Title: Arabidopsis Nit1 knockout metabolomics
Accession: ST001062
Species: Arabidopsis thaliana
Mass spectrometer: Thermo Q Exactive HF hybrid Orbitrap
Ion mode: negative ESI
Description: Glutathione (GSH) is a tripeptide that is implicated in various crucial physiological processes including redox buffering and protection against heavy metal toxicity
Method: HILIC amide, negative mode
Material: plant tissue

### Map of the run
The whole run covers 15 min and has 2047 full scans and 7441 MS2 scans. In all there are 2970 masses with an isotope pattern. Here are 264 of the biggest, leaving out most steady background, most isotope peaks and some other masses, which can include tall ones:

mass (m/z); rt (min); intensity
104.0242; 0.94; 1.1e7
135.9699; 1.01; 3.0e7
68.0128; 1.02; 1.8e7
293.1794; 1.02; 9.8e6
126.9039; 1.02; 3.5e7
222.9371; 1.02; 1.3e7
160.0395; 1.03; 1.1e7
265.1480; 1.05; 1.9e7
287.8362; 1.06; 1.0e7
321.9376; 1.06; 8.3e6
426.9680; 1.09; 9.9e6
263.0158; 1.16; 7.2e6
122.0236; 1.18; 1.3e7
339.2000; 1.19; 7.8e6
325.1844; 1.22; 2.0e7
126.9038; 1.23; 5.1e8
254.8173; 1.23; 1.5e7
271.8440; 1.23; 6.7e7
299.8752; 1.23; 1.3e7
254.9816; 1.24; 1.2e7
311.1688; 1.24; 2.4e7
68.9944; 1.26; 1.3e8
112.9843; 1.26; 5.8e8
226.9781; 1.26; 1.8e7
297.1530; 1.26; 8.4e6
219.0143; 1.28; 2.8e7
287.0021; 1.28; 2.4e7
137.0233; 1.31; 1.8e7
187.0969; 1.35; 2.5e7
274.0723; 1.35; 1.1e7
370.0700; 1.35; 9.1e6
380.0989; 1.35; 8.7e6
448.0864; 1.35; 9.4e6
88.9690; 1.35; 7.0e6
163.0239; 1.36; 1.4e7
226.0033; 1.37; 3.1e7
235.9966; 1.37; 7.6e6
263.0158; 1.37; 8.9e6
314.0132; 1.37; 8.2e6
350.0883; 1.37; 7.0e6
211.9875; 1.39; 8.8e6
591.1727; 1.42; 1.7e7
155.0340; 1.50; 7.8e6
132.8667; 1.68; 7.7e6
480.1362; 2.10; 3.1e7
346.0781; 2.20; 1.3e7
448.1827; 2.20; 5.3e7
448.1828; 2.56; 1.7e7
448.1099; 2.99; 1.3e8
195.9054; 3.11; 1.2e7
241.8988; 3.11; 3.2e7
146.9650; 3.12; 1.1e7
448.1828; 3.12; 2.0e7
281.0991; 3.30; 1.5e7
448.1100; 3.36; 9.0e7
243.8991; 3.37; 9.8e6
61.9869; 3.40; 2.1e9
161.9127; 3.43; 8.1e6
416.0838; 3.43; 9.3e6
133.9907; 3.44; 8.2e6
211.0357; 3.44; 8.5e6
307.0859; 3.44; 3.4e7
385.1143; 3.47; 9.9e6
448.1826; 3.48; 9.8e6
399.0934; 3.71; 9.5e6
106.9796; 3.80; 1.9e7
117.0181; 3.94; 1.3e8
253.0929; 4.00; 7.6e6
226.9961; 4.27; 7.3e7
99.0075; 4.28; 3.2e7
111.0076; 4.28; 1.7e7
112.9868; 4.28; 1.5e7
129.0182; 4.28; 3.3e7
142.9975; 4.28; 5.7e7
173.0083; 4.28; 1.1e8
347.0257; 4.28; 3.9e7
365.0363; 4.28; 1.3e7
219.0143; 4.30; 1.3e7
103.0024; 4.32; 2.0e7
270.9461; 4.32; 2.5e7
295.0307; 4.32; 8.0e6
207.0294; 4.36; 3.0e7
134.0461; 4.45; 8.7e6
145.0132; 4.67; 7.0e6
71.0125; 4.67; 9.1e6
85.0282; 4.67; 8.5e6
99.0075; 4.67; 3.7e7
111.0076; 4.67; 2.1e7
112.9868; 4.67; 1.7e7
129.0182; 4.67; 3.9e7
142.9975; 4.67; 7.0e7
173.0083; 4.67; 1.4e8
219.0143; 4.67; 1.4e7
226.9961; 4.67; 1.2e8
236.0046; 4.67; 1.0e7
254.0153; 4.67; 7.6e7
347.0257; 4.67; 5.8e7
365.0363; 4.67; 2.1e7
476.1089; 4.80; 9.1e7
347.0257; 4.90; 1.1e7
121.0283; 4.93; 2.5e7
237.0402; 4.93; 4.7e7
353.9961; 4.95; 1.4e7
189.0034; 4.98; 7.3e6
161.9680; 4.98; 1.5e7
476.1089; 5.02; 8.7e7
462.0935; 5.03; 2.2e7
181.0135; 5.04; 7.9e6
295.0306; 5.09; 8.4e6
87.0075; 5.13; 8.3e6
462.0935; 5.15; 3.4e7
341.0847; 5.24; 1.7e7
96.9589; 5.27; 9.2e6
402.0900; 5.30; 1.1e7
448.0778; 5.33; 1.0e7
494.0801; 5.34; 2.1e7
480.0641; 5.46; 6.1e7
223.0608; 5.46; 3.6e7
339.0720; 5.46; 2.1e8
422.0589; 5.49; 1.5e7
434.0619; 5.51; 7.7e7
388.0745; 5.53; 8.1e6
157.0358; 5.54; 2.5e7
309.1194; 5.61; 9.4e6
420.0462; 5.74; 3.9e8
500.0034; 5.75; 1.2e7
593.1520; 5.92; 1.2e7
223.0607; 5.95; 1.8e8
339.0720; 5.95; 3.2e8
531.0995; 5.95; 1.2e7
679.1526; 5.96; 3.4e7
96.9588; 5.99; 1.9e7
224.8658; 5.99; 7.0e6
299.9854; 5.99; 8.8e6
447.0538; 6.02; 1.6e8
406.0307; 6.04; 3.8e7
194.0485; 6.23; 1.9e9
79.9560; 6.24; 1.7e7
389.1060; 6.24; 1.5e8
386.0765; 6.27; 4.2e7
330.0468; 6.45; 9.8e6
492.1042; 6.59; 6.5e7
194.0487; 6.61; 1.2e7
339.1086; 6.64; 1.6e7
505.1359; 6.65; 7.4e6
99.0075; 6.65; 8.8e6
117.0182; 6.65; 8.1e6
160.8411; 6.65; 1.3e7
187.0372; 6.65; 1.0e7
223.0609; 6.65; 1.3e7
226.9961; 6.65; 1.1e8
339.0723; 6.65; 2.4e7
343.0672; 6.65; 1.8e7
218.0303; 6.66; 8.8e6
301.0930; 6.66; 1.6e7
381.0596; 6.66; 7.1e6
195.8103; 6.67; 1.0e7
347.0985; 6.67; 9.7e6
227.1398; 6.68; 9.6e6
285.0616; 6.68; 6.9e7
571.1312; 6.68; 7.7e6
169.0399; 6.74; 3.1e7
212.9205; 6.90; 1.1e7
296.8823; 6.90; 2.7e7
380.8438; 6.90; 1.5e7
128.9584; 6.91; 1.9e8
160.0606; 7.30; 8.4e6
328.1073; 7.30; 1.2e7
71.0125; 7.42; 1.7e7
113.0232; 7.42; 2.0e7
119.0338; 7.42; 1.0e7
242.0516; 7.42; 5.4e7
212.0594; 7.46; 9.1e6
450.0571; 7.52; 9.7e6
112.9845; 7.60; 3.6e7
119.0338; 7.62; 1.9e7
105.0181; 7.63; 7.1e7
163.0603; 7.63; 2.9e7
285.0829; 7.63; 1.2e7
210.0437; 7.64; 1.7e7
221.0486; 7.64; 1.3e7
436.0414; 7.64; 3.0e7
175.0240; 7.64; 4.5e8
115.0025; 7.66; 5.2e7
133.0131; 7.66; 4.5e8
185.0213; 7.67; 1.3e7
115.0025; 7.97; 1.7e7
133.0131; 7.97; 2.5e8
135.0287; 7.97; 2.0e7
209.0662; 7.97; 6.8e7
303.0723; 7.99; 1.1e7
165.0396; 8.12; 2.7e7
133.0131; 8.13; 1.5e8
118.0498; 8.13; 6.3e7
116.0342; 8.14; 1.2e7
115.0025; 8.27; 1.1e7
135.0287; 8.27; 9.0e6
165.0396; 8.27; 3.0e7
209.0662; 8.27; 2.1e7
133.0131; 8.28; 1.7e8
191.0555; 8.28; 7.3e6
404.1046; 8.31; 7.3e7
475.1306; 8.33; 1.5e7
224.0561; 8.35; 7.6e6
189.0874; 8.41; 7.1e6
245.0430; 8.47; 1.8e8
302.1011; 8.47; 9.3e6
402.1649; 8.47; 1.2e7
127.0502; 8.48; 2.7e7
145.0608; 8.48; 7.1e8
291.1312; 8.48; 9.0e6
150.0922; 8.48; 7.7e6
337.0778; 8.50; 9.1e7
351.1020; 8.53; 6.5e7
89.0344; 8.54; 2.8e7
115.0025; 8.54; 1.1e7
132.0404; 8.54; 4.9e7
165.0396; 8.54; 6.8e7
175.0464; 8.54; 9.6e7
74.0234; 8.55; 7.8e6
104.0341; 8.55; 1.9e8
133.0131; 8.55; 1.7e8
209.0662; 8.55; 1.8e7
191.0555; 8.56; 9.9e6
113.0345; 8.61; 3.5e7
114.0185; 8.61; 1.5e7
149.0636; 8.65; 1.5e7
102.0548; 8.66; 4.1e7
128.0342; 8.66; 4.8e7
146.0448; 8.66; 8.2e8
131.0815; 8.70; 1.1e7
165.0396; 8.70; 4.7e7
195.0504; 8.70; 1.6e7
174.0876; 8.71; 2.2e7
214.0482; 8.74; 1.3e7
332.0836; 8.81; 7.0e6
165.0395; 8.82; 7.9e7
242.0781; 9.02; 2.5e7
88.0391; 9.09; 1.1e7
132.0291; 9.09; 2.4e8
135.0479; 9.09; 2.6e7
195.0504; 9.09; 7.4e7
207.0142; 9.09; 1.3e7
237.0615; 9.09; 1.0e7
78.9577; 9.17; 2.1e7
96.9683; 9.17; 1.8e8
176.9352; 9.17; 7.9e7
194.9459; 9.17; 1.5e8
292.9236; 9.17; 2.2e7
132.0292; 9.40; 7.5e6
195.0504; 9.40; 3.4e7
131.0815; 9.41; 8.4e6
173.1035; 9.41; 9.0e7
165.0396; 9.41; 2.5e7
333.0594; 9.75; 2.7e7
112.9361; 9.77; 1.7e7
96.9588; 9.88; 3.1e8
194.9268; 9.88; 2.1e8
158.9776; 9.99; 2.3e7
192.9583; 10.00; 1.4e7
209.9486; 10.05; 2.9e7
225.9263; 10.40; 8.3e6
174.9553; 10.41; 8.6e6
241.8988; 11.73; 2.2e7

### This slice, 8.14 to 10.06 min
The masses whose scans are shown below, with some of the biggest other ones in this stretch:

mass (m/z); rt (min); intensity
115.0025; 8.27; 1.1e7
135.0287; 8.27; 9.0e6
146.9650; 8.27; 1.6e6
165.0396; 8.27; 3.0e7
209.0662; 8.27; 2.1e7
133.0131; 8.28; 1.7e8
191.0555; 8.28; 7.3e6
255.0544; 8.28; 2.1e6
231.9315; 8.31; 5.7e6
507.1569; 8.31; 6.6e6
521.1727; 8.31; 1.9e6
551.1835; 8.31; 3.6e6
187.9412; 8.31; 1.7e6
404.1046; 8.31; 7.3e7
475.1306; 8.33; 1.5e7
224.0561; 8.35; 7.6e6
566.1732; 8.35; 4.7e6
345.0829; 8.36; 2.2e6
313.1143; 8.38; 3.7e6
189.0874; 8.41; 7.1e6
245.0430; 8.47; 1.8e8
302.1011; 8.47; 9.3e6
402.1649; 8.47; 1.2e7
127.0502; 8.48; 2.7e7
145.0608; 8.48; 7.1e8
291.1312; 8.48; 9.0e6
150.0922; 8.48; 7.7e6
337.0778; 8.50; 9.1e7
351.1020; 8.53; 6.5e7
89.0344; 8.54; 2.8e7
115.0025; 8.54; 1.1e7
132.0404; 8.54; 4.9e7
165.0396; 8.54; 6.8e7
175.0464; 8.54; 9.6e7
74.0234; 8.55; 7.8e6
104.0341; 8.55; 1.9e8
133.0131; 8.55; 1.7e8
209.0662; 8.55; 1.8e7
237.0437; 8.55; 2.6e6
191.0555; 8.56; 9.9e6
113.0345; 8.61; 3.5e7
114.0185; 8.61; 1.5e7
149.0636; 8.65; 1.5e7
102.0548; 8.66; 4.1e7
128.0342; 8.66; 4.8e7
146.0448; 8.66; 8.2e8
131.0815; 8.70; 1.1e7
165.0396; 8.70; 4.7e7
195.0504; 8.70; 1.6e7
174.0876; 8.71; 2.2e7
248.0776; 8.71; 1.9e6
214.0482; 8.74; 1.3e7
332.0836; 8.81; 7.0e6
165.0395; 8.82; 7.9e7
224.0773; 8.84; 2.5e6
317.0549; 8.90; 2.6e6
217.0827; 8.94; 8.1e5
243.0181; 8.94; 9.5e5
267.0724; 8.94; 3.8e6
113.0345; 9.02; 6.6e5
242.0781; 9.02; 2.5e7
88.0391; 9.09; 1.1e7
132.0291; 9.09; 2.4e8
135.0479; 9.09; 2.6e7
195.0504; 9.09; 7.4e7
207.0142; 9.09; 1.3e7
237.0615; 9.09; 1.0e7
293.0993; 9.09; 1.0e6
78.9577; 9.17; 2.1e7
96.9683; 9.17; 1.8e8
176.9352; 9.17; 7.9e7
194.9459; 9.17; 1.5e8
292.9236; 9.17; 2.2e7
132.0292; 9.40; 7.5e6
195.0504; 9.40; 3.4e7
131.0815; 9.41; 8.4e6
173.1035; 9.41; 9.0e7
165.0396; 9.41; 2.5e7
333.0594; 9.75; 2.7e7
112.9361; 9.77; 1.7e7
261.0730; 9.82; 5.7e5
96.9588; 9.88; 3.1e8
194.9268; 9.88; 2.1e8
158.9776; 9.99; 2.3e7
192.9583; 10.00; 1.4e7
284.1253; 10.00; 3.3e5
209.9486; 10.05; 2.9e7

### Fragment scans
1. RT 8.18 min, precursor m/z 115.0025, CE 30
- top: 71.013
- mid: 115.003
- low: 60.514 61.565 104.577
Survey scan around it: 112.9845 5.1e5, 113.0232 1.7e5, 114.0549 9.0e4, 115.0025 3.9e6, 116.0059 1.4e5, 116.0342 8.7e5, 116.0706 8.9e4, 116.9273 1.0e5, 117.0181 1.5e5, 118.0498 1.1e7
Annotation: Likely formula C4H4O4 ([M-H]-, ion C4H3O4-). A better scan would help confirm this. Estimated probability 0.85.
Structure candidates for C4H4O4 [M-H]-, most likely first: Fumaric acid, O=C(O)C=CC(=O)O 0.33; 3-hydroxy-4-oxobut-2-enoic acid, O=CC(O)=CC(=O)O 0.03; not listed 0.64
Peaks: m/z 71.013 C3H3O2- (CO2 lost); m/z 115.003 precursor

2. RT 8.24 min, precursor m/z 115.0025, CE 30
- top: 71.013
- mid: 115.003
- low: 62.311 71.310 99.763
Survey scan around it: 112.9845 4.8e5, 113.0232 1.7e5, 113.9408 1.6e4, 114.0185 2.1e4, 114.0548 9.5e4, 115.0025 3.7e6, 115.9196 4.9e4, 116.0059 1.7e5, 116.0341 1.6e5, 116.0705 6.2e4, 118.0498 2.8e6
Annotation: Likely formula C4H4O4 ([M-H]-, ion C4H3O4-). A better scan would help confirm this. Estimated probability 0.86.
Structure candidates for C4H4O4 [M-H]-, most likely first: Fumaric acid, O=C(O)C=CC(=O)O 0.31; 3-hydroxy-4-oxobut-2-enoic acid, O=CC(O)=CC(=O)O 0.03; 2-methyl-3-oxooxirane-2-carboxylic acid, CC1(C(=O)O)OC1=O 0.03; not listed 0.63
Peaks: m/z 71.013 C3H3O2- (CO2 lost); m/z 115.003 precursor

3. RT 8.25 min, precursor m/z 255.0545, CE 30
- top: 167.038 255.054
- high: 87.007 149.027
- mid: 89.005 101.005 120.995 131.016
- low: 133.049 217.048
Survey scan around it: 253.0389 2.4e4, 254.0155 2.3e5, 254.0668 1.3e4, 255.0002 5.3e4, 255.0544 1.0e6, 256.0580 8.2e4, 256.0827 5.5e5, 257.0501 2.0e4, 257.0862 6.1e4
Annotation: Likely formula C8H16O7S ([M-H]-, ion C8H15O7S-). Estimated probability 0.75.
Structure candidates for C8H16O7S [M-H]-, most likely first: O=C(O)C(O)CSCC(O)C(O)C(O)CO (in silico) 0.20; not listed 0.80
Peaks: m/z 87.007 C3H3O3- (C5H12O4S lost); m/z 89.005 C3H5OS- (C5H10O6 lost); m/z 101.005 C4H5OS- (C4H10O6 lost); m/z 120.995 C3H5O3S- (C5H10O4 lost); m/z 131.016 C5H7O2S- (C3H8O5 lost); m/z 149.027 C5H9O3S- (C3H6O4 lost); m/z 167.038 C5H11O4S- (C3H4O3 lost); m/z 255.054 precursor

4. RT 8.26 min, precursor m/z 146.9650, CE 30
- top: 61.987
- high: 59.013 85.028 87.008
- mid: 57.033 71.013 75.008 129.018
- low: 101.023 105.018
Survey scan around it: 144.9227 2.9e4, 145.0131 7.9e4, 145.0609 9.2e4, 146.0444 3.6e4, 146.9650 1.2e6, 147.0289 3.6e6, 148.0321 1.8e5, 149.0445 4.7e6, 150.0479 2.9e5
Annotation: Formula: undetermined. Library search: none. The spectrum may be mixed.

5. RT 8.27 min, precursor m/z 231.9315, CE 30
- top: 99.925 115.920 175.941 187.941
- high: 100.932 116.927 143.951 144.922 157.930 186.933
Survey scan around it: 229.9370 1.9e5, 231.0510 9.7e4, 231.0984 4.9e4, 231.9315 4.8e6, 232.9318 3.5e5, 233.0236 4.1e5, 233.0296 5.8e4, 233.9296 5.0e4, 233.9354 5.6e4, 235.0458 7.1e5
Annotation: Likely inorganic or metal-containing ion. Estimated probability 0.80.

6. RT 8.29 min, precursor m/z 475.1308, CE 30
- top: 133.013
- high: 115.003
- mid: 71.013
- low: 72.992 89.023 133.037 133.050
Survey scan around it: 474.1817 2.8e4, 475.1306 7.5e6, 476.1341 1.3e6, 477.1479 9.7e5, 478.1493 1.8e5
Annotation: Ion formula probably C16H27O16-. Estimated probability 0.51.
Peaks: m/z 71.013 C3H3O2-; m/z 115.003 C4H3O4-; m/z 133.013 C4H5O5-

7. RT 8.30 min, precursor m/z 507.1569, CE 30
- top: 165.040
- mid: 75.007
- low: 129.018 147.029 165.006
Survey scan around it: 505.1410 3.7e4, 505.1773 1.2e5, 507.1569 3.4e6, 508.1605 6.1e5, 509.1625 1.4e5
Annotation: By mass alone: 75.007 C2H3O3-. Candidate ion formulas, none certain: C18H27N4O13- 0.22. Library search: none.

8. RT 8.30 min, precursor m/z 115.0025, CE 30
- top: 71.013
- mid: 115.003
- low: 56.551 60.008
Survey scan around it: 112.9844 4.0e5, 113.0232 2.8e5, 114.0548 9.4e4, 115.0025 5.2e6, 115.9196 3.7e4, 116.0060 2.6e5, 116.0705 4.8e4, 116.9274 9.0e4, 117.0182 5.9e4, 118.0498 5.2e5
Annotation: Likely formula C4H4O4 ([M-H]-, ion C4H3O4-). A better scan would help confirm this. Estimated probability 0.78.
Structure candidates for C4H4O4 [M-H]-, most likely first: Fumaric acid, O=C(O)C=CC(=O)O 0.33; 3-hydroxy-4-oxobut-2-enoic acid, O=CC(O)=CC(=O)O 0.03; not listed 0.64
Peaks: m/z 71.013 C3H3O2- (CO2 lost); m/z 115.003 precursor

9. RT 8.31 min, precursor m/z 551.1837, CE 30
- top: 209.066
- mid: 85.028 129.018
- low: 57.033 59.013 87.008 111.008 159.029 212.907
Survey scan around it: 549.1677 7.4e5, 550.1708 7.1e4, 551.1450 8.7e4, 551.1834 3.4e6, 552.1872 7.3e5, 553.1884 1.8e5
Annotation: Candidate ion formulas, none certain: C30H32O8P- 0.26. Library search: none.

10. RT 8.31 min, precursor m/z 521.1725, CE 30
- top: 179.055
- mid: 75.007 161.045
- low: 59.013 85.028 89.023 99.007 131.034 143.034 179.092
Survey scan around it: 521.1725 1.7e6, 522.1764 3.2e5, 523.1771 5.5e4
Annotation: Ion formula probably C18H33O17-. Estimated probability 0.67.
Peaks: m/z 75.007 C2H3O3-; m/z 161.045 C6H9O5-; m/z 179.055 C6H11O6-

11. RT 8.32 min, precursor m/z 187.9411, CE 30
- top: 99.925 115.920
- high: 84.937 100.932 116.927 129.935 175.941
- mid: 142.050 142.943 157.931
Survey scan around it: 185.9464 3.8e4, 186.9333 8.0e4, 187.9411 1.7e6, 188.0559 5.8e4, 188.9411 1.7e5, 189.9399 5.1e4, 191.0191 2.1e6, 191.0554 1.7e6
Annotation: Likely inorganic or metal-containing ion. Estimated probability 0.80.

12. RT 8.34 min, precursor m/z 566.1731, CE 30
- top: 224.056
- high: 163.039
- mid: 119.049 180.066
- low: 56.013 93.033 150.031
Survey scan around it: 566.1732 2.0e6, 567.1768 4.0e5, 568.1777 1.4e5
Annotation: Candidate ion formulas, none certain: C22H32NO16- 0.73. If right, neutral C22H33NO16, [M-H]-. Under C22H32NO16-: fragment formulas: 224.056 C10H10NO5-, 180.066 C9H10NO3-, 163.039 C9H7O3-, 119.049 C8H7O-. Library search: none.

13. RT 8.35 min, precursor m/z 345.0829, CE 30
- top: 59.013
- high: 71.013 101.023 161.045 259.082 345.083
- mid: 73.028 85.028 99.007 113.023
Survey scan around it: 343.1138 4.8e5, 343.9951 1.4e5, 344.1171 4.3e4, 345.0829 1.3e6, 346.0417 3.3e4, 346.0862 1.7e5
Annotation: Ion formula C14H17O10-; adduct and structure open. Estimated probability 0.95.
Peaks: m/z 59.013 C2H3O2-; m/z 71.013 C3H3O2-; m/z 73.028 C3H5O2-; m/z 85.028 C4H5O2-; m/z 99.007 C4H3O3-; m/z 101.023 C4H5O3-; m/z 113.023 C5H5O3-; m/z 161.045 C6H9O5- (C8H8O5 lost); m/z 259.082 C11H15O7- (C3H2O3 lost); m/z 345.083 precursor

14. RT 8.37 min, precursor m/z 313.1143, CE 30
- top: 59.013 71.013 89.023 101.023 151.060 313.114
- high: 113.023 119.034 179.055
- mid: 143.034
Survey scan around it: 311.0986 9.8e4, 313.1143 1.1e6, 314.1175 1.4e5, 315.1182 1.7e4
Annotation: Ion formula C11H21O10-; adduct and structure open. Estimated probability 1.00.
Peaks: m/z 59.013 C2H3O2-; m/z 71.013 C3H3O2-; m/z 89.023 C3H5O3-; m/z 101.023 C4H5O3-; m/z 113.023 C5H5O3-; m/z 119.034 C4H7O4- (C7H14O6 lost); m/z 143.034 C6H7O4-; m/z 151.060 C5H11O5- (C6H10O5 lost); m/z 179.055 C6H11O6- (C5H10O4 lost); m/z 313.114 precursor

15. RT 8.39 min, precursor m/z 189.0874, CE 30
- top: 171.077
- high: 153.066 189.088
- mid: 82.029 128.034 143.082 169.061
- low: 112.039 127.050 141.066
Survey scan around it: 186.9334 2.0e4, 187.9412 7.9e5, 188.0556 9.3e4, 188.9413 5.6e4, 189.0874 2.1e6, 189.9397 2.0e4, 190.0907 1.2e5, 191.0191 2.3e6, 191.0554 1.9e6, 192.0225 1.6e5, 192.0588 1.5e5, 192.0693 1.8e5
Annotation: Ion formula C7H13N2O4-; adduct and structure open. Estimated probability 1.00. Class: Carboxylic acids and derivatives.
Peaks: m/z 82.029 C4H4NO- (C3H9NO3 lost); m/z 128.034 C5H6NO3- (C2H7NO lost); m/z 143.082 C6H11N2O2- (CH2O2 lost); m/z 153.066 C7H9N2O2- (2 H2O lost); m/z 171.077 C7H11N2O3- (H2O lost); m/z 189.088 precursor

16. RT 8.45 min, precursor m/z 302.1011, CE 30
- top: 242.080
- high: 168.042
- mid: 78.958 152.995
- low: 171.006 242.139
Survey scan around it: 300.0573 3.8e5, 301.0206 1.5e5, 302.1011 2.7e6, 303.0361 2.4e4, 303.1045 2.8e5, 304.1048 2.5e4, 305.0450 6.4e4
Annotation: Ion formula C9H21NO8P-; adduct and structure open. Estimated probability 1.00. Class: Organic phosphoric acids and derivatives.
Structure candidates, most likely first: Glycero-3-phosphocholine, C[N+](C)(C)CCOP(=O)([O-])OCC(O)CO as [M+HCOO]- 0.28; CN(C)CCOP(=O)(O)OCC(O)CO as [M+CH3COO]- 0.09; beta-glycerylphosphocholine, C[N+](C)(C)CCOP(=O)([O-])OC(CO)CO as [M+HCOO]- 0.05; not listed 0.58
Peaks: m/z 78.958 O3P-; m/z 152.995 C3H6O5P- (C6H15NO3 lost); m/z 168.042 C4H11NO4P- (C5H10O4 lost); m/z 242.080 C7H17NO6P- (C2H4O2 lost)

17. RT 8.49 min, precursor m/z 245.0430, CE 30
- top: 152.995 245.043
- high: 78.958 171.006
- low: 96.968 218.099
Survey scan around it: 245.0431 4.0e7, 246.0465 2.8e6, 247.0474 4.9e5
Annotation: Ion formula C6H14O8P-; adduct and structure open. Estimated probability 1.00.
Peaks: m/z 78.958 O3P- (C6H14O5 lost); m/z 152.995 C3H6O5P- (C3H8O3 lost); m/z 171.006 C3H8O6P- (C3H6O2 lost); m/z 245.043 precursor

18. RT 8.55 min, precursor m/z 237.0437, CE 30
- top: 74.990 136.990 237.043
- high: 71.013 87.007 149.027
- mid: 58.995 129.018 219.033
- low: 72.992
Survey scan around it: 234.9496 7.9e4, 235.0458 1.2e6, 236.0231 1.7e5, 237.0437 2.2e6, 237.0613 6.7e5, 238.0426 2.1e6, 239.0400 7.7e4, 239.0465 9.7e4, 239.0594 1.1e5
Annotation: Ion formula C8H13O6S-; adduct and structure open. Estimated probability 0.97.
Peaks: m/z 58.995 C2H3S- (C6H10O6 lost); m/z 71.013 C3H3O2- (C5H10O4S lost); m/z 74.990 C2H3OS- (C6H10O5 lost); m/z 87.007 C3H3O3- (C5H10O3S lost); m/z 129.018 C5H5O4- (C3H8O2S lost); m/z 136.990 C3H5O4S- (C5H8O2 lost); m/z 149.027 C5H9O3S- (C3H4O3 lost); m/z 219.033 C8H11O5S- (H2O lost); m/z 237.043 precursor

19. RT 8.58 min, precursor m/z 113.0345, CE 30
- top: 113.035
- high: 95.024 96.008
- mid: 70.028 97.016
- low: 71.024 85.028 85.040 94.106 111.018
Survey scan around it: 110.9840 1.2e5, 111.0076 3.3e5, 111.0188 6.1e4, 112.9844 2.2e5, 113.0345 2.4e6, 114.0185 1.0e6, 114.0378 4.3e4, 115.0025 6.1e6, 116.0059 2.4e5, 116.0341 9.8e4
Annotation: Ion formula C4H5N2O2-; adduct and structure open. Estimated probability 0.91.
Peaks: m/z 70.028 C3H4NO- (HNCO lost); m/z 71.024 C2H3N2O- (C2H2O lost); m/z 85.040 C3H5N2O- (CO lost); m/z 95.024 C4H3N2O- (H2O lost); m/z 96.008 C4H2NO2- (NH3 lost); m/z 113.035 precursor

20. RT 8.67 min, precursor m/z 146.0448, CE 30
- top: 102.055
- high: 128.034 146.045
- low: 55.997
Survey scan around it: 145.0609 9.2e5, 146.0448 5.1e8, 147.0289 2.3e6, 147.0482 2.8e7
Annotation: Likely formula C5H9NO4 ([M-H]-, ion C5H8NO4-). Estimated probability 0.90.
Peaks: m/z 102.055 C4H8NO2- (CO2 lost); m/z 128.034 C5H6NO3- (H2O lost); m/z 146.045 precursor

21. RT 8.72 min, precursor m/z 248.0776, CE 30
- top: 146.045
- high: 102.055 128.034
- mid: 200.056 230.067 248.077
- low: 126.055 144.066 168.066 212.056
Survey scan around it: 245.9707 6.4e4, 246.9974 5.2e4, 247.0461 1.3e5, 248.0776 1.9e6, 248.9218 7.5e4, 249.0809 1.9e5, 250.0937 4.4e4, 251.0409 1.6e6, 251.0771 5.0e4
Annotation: Likely formula C9H15NO7 ([M-H]-, ion C9H14NO7-). Estimated probability 0.99.
Structure candidates for C9H15NO7 [M-H]-, most likely first: O=C(O)CCC(NC(=O)CC(O)CO)C(=O)O (in silico) 0.19; not listed 0.81
Peaks: m/z 102.055 C4H8NO2- (C5H6O5 lost); m/z 128.034 C5H6NO3- (C4H8O4 lost); m/z 146.045 C5H8NO4- (C4H6O3 lost); m/z 200.056 C8H10NO5- (CH4O2 lost); m/z 230.067 C9H12NO6- (H2O lost); m/z 248.077 precursor

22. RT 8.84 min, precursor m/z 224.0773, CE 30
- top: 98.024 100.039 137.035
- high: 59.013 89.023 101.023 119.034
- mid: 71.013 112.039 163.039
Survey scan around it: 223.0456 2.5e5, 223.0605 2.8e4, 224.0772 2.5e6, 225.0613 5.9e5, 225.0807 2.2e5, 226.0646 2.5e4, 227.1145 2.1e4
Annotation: C6H13NO5, seen as [M+HCOO]-. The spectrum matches 2-amino-3,4,5,6-tetrahydroxyhexanal, NC(C=O)C(O)C(O)C(O)CO (MSI level 2).
Peaks: m/z 59.013 C2H3O2- (C5H11NO5 lost); m/z 71.013 C3H3O2- (C4H11NO5 lost); m/z 89.023 C3H5O3- (C4H9NO4 lost); m/z 98.024 C4H4NO2-; m/z 100.039 C4H6NO2- (C3H8O5 lost); m/z 101.023 C4H5O3- (C3H9NO4 lost); m/z 112.039 C5H6NO2-; m/z 119.034 C4H7O4- (*C(O)C(O)C(O)CO)

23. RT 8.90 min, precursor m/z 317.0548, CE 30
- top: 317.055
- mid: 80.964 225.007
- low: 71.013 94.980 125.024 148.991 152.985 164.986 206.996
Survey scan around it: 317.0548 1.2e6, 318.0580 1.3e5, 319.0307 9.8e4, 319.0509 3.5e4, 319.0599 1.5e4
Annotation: Likely formula C9H18O10S ([M-H]-, ion C9H17O10S-). Estimated probability 0.99.
Structure candidates for C9H18O10S [M-H]-, most likely first: O=S(=O)(O)CC1OC(OCC(O)CO)C(O)C(O)C1O 0.44; O=S(=O)(O)CC1OC(OC(CO)CO)C(O)C(O)C1O 0.19; not listed 0.37
Peaks: m/z 71.013 C3H3O2-; m/z 80.964 HO3S-; m/z 94.980 CH3O3S-; m/z 125.024 C6H5O3-; m/z 148.991 C4H5O4S- (C5H12O6 lost); m/z 152.985 C3H5O5S- (C6H12O5 lost); m/z 164.986 C4H5O5S- (C5H12O5 lost); m/z 206.996 C6H7O6S-; m/z 225.007 C6H9O7S- (C3H8O3 lost); m/z 317.055 precursor

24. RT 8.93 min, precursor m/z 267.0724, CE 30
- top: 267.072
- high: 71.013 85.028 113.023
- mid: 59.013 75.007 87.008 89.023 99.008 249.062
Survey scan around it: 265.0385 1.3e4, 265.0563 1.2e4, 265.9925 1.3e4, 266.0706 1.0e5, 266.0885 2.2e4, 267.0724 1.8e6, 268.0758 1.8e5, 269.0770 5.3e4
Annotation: Likely formula C9H16O9 ([M-H]-, ion C9H15O9-). Estimated probability 0.99.
Structure candidates for C9H16O9 [M-H]-, most likely first: O=C(O)C1OC(OCC(O)CO)C(O)C(O)C1O (in silico) 0.06; O=C(O)C1OC(C(O)C(O)CO)C(O)C(O)C1O 0.05; O=C(O)C1OC(OC(CO)CO)C(O)C(O)C1O (in silico) 0.04; not listed 0.85
Peaks: m/z 59.013 C2H3O2-; m/z 71.013 C3H3O2- (C6H12O7 lost); m/z 75.007 C2H3O3- (C7H12O6 lost); m/z 85.028 C4H5O2- (C5H10O7 lost); m/z 87.008 C3H3O3- (C6H12O6 lost); m/z 89.023 C3H5O3- (C6H10O6 lost); m/z 99.008 C4H3O3- (C5H12O6 lost); m/z 113.023 C5H5O3- (C4H10O6 lost); m/z 249.062 C9H13O8- (H2O lost); m/z 267.072 precursor

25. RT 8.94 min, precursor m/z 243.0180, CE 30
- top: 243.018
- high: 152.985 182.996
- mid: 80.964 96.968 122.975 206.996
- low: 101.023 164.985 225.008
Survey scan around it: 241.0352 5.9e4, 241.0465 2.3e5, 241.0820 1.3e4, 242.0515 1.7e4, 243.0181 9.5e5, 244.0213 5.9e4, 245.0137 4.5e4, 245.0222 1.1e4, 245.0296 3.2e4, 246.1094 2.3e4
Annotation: Ion formula C6H11O8S-; adduct and structure open. Estimated probability 1.00. Class: Organooxygen compounds.
Peaks: m/z 80.964 HO3S- (C6H10O5 lost); m/z 101.023 C4H5O3- (C2H6O5S lost); m/z 122.975 C2H3O4S- (C4H8O4 lost); m/z 152.985 C3H5O5S- (C3H6O3 lost); m/z 182.996 C4H7O6S- (C2H4O2 lost); m/z 206.996 C6H7O6S- (2 H2O lost); m/z 243.018 precursor

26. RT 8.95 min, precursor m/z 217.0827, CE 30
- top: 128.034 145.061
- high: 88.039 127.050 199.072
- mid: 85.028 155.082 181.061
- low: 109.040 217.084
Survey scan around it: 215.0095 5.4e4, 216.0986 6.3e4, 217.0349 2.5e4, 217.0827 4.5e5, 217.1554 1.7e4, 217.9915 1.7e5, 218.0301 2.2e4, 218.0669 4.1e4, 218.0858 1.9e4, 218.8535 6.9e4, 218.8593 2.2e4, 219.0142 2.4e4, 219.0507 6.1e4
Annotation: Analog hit: Glu-Gln | NC(=O)CCC(NC(=O)C(N)CCC(=O)O)C(=O)O | [M-H]- | delta -57.0215 | -C2H3NO. So [M-H]- of C8H14N2O5. Treat the relationship as a lead only.
Peaks: m/z 88.039 C3H6NO2- (C5H7NO3 lost); m/z 109.040 C5H5N2O- (C3H8O4 lost); m/z 127.050 C5H7N2O2- (C3H6O3 lost); m/z 128.034 C5H6NO3- (C3H7NO2 lost); m/z 145.061 C5H9N2O3- (C3H4O2 lost); m/z 155.082 C7H11N2O2- (CH2O3 lost); m/z 181.061 C8H9N2O3- (2 H2O lost); m/z 199.072 C8H11N2O4- (H2O lost); m/z 217.084 precursor

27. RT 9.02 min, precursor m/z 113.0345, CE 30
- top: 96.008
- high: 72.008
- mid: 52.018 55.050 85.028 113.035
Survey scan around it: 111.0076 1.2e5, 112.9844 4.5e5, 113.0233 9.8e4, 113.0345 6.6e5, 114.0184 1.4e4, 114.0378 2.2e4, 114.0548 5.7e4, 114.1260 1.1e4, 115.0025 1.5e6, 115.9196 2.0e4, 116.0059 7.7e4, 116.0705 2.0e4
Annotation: Ion formula C4H5N2O2-; adduct and structure open. Estimated probability 0.92.
Peaks: m/z 52.018 C3H2N- (CH3NO2 lost); m/z 72.008 C2H2NO2- (C2H3N lost); m/z 96.008 C4H2NO2- (NH3 lost); m/z 113.035 precursor

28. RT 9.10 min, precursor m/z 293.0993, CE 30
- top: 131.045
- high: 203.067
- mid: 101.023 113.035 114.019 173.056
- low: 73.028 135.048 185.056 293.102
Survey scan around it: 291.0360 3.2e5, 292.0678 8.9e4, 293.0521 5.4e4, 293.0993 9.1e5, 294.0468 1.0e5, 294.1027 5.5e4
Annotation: Likely formula C10H18N2O8 ([M-H]-, ion C10H17N2O8-). Estimated probability 0.98.
Structure candidates for C10H18N2O8 [M-H]-, most likely first: NC(=O)CC(N)C(=O)OCC1OC(O)C(O)C(O)C1O 0.08; NC(=O)CC(N)C(=O)OCC(=O)C(O)C(O)C(O)CO 0.06; not listed 0.86
Peaks: m/z 101.023 C4H5O3- (C6H12N2O5 lost); m/z 113.035 C4H5N2O2- (C6H12O6 lost); m/z 114.019 C4H4NO3- (C6H13NO5 lost); m/z 131.045 C4H7N2O3- (C6H10O5 lost); m/z 173.056 C6H9N2O4- (C4H8O4 lost); m/z 203.067 C7H11N2O5- (C3H6O3 lost)

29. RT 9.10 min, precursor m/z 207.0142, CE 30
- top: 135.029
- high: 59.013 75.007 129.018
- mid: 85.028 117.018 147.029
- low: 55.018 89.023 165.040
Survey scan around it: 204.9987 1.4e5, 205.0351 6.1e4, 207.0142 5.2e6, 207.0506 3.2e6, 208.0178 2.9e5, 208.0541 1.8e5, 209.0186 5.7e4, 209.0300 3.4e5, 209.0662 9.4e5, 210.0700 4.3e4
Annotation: Likely formula C6H8O8 ([M-H]-, ion C6H7O8-). Estimated probability 0.85.
Structure candidates for C6H8O8 [M-H]-, most likely first: 3,4-dihydroxy-2-oxalooxybutanoic acid, O=C(O)C(=O)OC(C(=O)O)C(O)CO 0.29; not listed 0.71
Peaks: m/z 59.013 C2H3O2- (C4H4O6 lost); m/z 75.007 C2H3O3- (C4H4O5 lost); m/z 85.028 C4H5O2- (C2H2O6 lost); m/z 117.018 C4H5O4- (C2H2O4 lost); m/z 129.018 C5H5O4- (CH2O4 lost); m/z 135.029 C4H7O5- (C2O3 lost)

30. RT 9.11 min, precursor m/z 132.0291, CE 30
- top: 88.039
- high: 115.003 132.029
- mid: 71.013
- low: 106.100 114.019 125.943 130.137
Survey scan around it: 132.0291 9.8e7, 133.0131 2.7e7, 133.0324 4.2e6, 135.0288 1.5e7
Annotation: Ion formula C4H6NO4-; adduct and structure open. Estimated probability 0.92.
Peaks: m/z 71.013 C3H3O2- (CH3NO2 lost); m/z 88.039 C3H6NO2- (CO2 lost); m/z 115.003 C4H3O4- (NH3 lost); m/z 132.029 precursor

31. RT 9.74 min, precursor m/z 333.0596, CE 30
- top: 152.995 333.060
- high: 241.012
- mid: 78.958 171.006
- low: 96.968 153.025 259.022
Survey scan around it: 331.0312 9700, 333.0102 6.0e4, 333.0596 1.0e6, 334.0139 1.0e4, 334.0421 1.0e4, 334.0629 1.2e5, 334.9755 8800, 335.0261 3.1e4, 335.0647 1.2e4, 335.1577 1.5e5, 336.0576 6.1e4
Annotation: Likely formula C9H19O11P ([M-H]-, ion C9H18O11P-). Estimated probability 1.00.
Structure candidates for C9H19O11P [M-H]-, most likely first: Glycerylphosphoinositol, O=P(O)(OCC(O)CO)OC1C(O)C(O)C(O)C(O)C1O 0.49; O=P(O)(OCC(O)CO)OC1OC(CO)C(O)C(O)C1O 0.07; O=P(O)(OC(CO)CO)OC1C(O)C(O)C(O)C(O)C1O (in silico) 0.03; not listed 0.41
Peaks: m/z 78.958 O3P-; m/z 96.968 H2O4P-; m/z 152.995 C3H6O5P- (C6H12O6 lost); m/z 171.006 C3H8O6P- (C6H10O5 lost); m/z 241.012 C6H10O8P- (C3H8O3 lost); m/z 333.060 precursor

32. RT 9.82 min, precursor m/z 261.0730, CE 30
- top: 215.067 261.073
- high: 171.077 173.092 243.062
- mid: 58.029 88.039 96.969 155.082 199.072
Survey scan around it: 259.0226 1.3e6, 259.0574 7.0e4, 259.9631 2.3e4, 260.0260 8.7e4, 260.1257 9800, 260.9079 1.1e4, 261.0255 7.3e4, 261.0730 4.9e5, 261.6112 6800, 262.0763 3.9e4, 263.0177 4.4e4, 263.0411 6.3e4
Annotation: Ion formula C9H13N2O7-; adduct and structure open. Estimated probability 0.92.
Peaks: m/z 58.029 C2H4NO-; m/z 88.039 C3H6NO2- (C6H7NO5 lost); m/z 155.082 C7H11N2O2- (C2H2O5 lost); m/z 171.077 C7H11N2O3- (C2H2O4 lost); m/z 173.092 C7H13N2O3- (C2O4 lost); m/z 199.072 C8H11N2O4- (CH2O3 lost); m/z 215.067 C8H11N2O5- (CH2O2 lost); m/z 243.062 C9H11N2O6- (H2O lost); m/z 261.073 precursor

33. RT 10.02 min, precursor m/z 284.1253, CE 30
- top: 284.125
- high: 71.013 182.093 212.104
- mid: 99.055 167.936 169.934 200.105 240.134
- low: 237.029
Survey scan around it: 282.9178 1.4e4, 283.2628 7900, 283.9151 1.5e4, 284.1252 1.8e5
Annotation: Ion formula C12H18N3O5-; adduct and structure open. Estimated probability 0.98.
Peaks: m/z 71.013 C3H3O2-; m/z 99.055 C4H7N2O- (C8H11NO4 lost); m/z 182.093 C8H12N3O2- (C4H6O3 lost); m/z 240.134 C11H18N3O3- (CO2 lost); m/z 284.125 precursor

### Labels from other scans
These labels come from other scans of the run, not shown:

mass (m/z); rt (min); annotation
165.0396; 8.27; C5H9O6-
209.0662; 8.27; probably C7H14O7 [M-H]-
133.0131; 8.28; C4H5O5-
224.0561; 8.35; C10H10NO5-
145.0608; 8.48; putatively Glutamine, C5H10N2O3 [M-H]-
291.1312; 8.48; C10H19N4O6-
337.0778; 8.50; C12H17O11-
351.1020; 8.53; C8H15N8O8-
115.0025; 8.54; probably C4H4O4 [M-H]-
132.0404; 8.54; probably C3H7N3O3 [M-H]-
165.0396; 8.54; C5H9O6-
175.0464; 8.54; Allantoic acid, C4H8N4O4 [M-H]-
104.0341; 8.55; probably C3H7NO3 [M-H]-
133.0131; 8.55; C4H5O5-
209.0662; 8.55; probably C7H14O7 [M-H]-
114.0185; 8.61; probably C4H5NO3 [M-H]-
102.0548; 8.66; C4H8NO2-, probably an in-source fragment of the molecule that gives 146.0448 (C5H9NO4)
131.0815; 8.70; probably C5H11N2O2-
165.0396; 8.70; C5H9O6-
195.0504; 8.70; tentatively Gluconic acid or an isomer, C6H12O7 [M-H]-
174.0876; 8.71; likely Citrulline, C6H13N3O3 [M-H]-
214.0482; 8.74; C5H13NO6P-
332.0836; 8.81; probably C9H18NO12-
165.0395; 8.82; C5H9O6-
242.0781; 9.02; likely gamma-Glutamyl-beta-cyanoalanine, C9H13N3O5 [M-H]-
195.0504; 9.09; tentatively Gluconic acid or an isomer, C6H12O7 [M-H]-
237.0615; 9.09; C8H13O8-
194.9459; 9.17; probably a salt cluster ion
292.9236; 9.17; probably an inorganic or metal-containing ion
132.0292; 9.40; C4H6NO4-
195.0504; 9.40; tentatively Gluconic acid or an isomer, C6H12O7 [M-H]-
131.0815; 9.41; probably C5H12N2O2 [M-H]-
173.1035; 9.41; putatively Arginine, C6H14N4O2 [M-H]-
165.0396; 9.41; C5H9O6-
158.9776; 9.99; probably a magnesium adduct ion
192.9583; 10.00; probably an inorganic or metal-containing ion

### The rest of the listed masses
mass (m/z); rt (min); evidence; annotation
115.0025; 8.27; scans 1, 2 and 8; probably C4H4O4 [M-H]-
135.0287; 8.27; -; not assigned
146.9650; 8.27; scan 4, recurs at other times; not assigned (perhaps background, or a peak's tail)
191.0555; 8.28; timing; probably [M-H-H2O]- of the molecule that gives 209.0662 (C7H14O7)
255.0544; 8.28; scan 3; probably C8H16O7S [M-H]-
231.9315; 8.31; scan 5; probably an inorganic or metal-containing ion
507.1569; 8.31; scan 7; not assigned
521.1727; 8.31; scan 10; tentatively C18H33O17-
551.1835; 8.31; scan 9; not assigned
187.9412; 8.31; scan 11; probably an inorganic or metal-containing ion
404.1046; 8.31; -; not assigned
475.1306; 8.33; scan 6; tentatively C16H27O16-
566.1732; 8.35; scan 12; not assigned
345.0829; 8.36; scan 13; C14H17O10-
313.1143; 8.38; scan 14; C11H21O10-
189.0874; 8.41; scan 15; C7H13N2O4-
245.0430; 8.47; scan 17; C6H14O8P-
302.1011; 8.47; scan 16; C9H21NO8P-
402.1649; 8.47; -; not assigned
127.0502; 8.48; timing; probably [M-H-H2O]- of the molecule that gives 145.0608 (putatively Glutamine)
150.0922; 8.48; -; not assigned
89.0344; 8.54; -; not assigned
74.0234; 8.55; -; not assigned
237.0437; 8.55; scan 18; C8H13O6S-
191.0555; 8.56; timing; probably [M-H-H2O]- of the molecule that gives 209.0662 (C7H14O7)
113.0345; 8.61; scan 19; C4H5N2O2-
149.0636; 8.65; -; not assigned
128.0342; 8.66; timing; probably [M-H-H2O]- of the molecule that gives 146.0448 (C5H9NO4)
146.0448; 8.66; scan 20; probably C5H9NO4 [M-H]-
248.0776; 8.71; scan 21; probably C9H15NO7 [M-H]-
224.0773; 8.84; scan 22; putatively 2-amino-3,4,5,6-tetrahydroxyhexanal, C6H13NO5 [M+HCOO]-
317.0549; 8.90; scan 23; probably C9H18O10S [M-H]-
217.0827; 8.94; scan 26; probably C8H14N2O5 [M-H]-
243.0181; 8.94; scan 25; C6H11O8S-
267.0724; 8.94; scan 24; probably C9H16O9 [M-H]-
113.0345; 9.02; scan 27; C4H5N2O2-
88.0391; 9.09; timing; probably an in-source fragment of the molecule that gives 132.0291 (C4H6NO4-)
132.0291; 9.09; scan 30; C4H6NO4-
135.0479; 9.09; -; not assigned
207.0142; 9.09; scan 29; probably C6H8O8 [M-H]-
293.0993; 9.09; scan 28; probably C10H18N2O8 [M-H]-
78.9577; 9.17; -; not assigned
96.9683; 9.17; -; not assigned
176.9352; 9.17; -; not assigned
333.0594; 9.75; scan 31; probably C9H19O11P [M-H]-
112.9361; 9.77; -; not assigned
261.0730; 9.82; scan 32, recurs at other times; C9H13N2O7- (perhaps background, or a peak's tail)
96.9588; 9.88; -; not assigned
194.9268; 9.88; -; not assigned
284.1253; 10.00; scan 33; C12H18N3O5-
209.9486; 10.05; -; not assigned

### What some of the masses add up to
- At 8.27 min, 2 masses probably come from one molecule, C7H14O7: 209.0662 [M-H]- and 191.0555 [M-H-H2O]-.
- At 8.48 min, 2 masses probably come from one molecule, putatively Glutamine (C5H10N2O3): 145.0608 [M-H]- and 127.0502 [M-H-H2O]-.
- At 8.55 min, 2 masses probably come from one molecule, C7H14O7: 209.0662 [M-H]- and 191.0555 [M-H-H2O]-.
- At 8.66 min, 3 masses probably come from one molecule, C5H9NO4: 146.0448 [M-H]-, 128.0342 [M-H-H2O]- and 102.0548 fragment.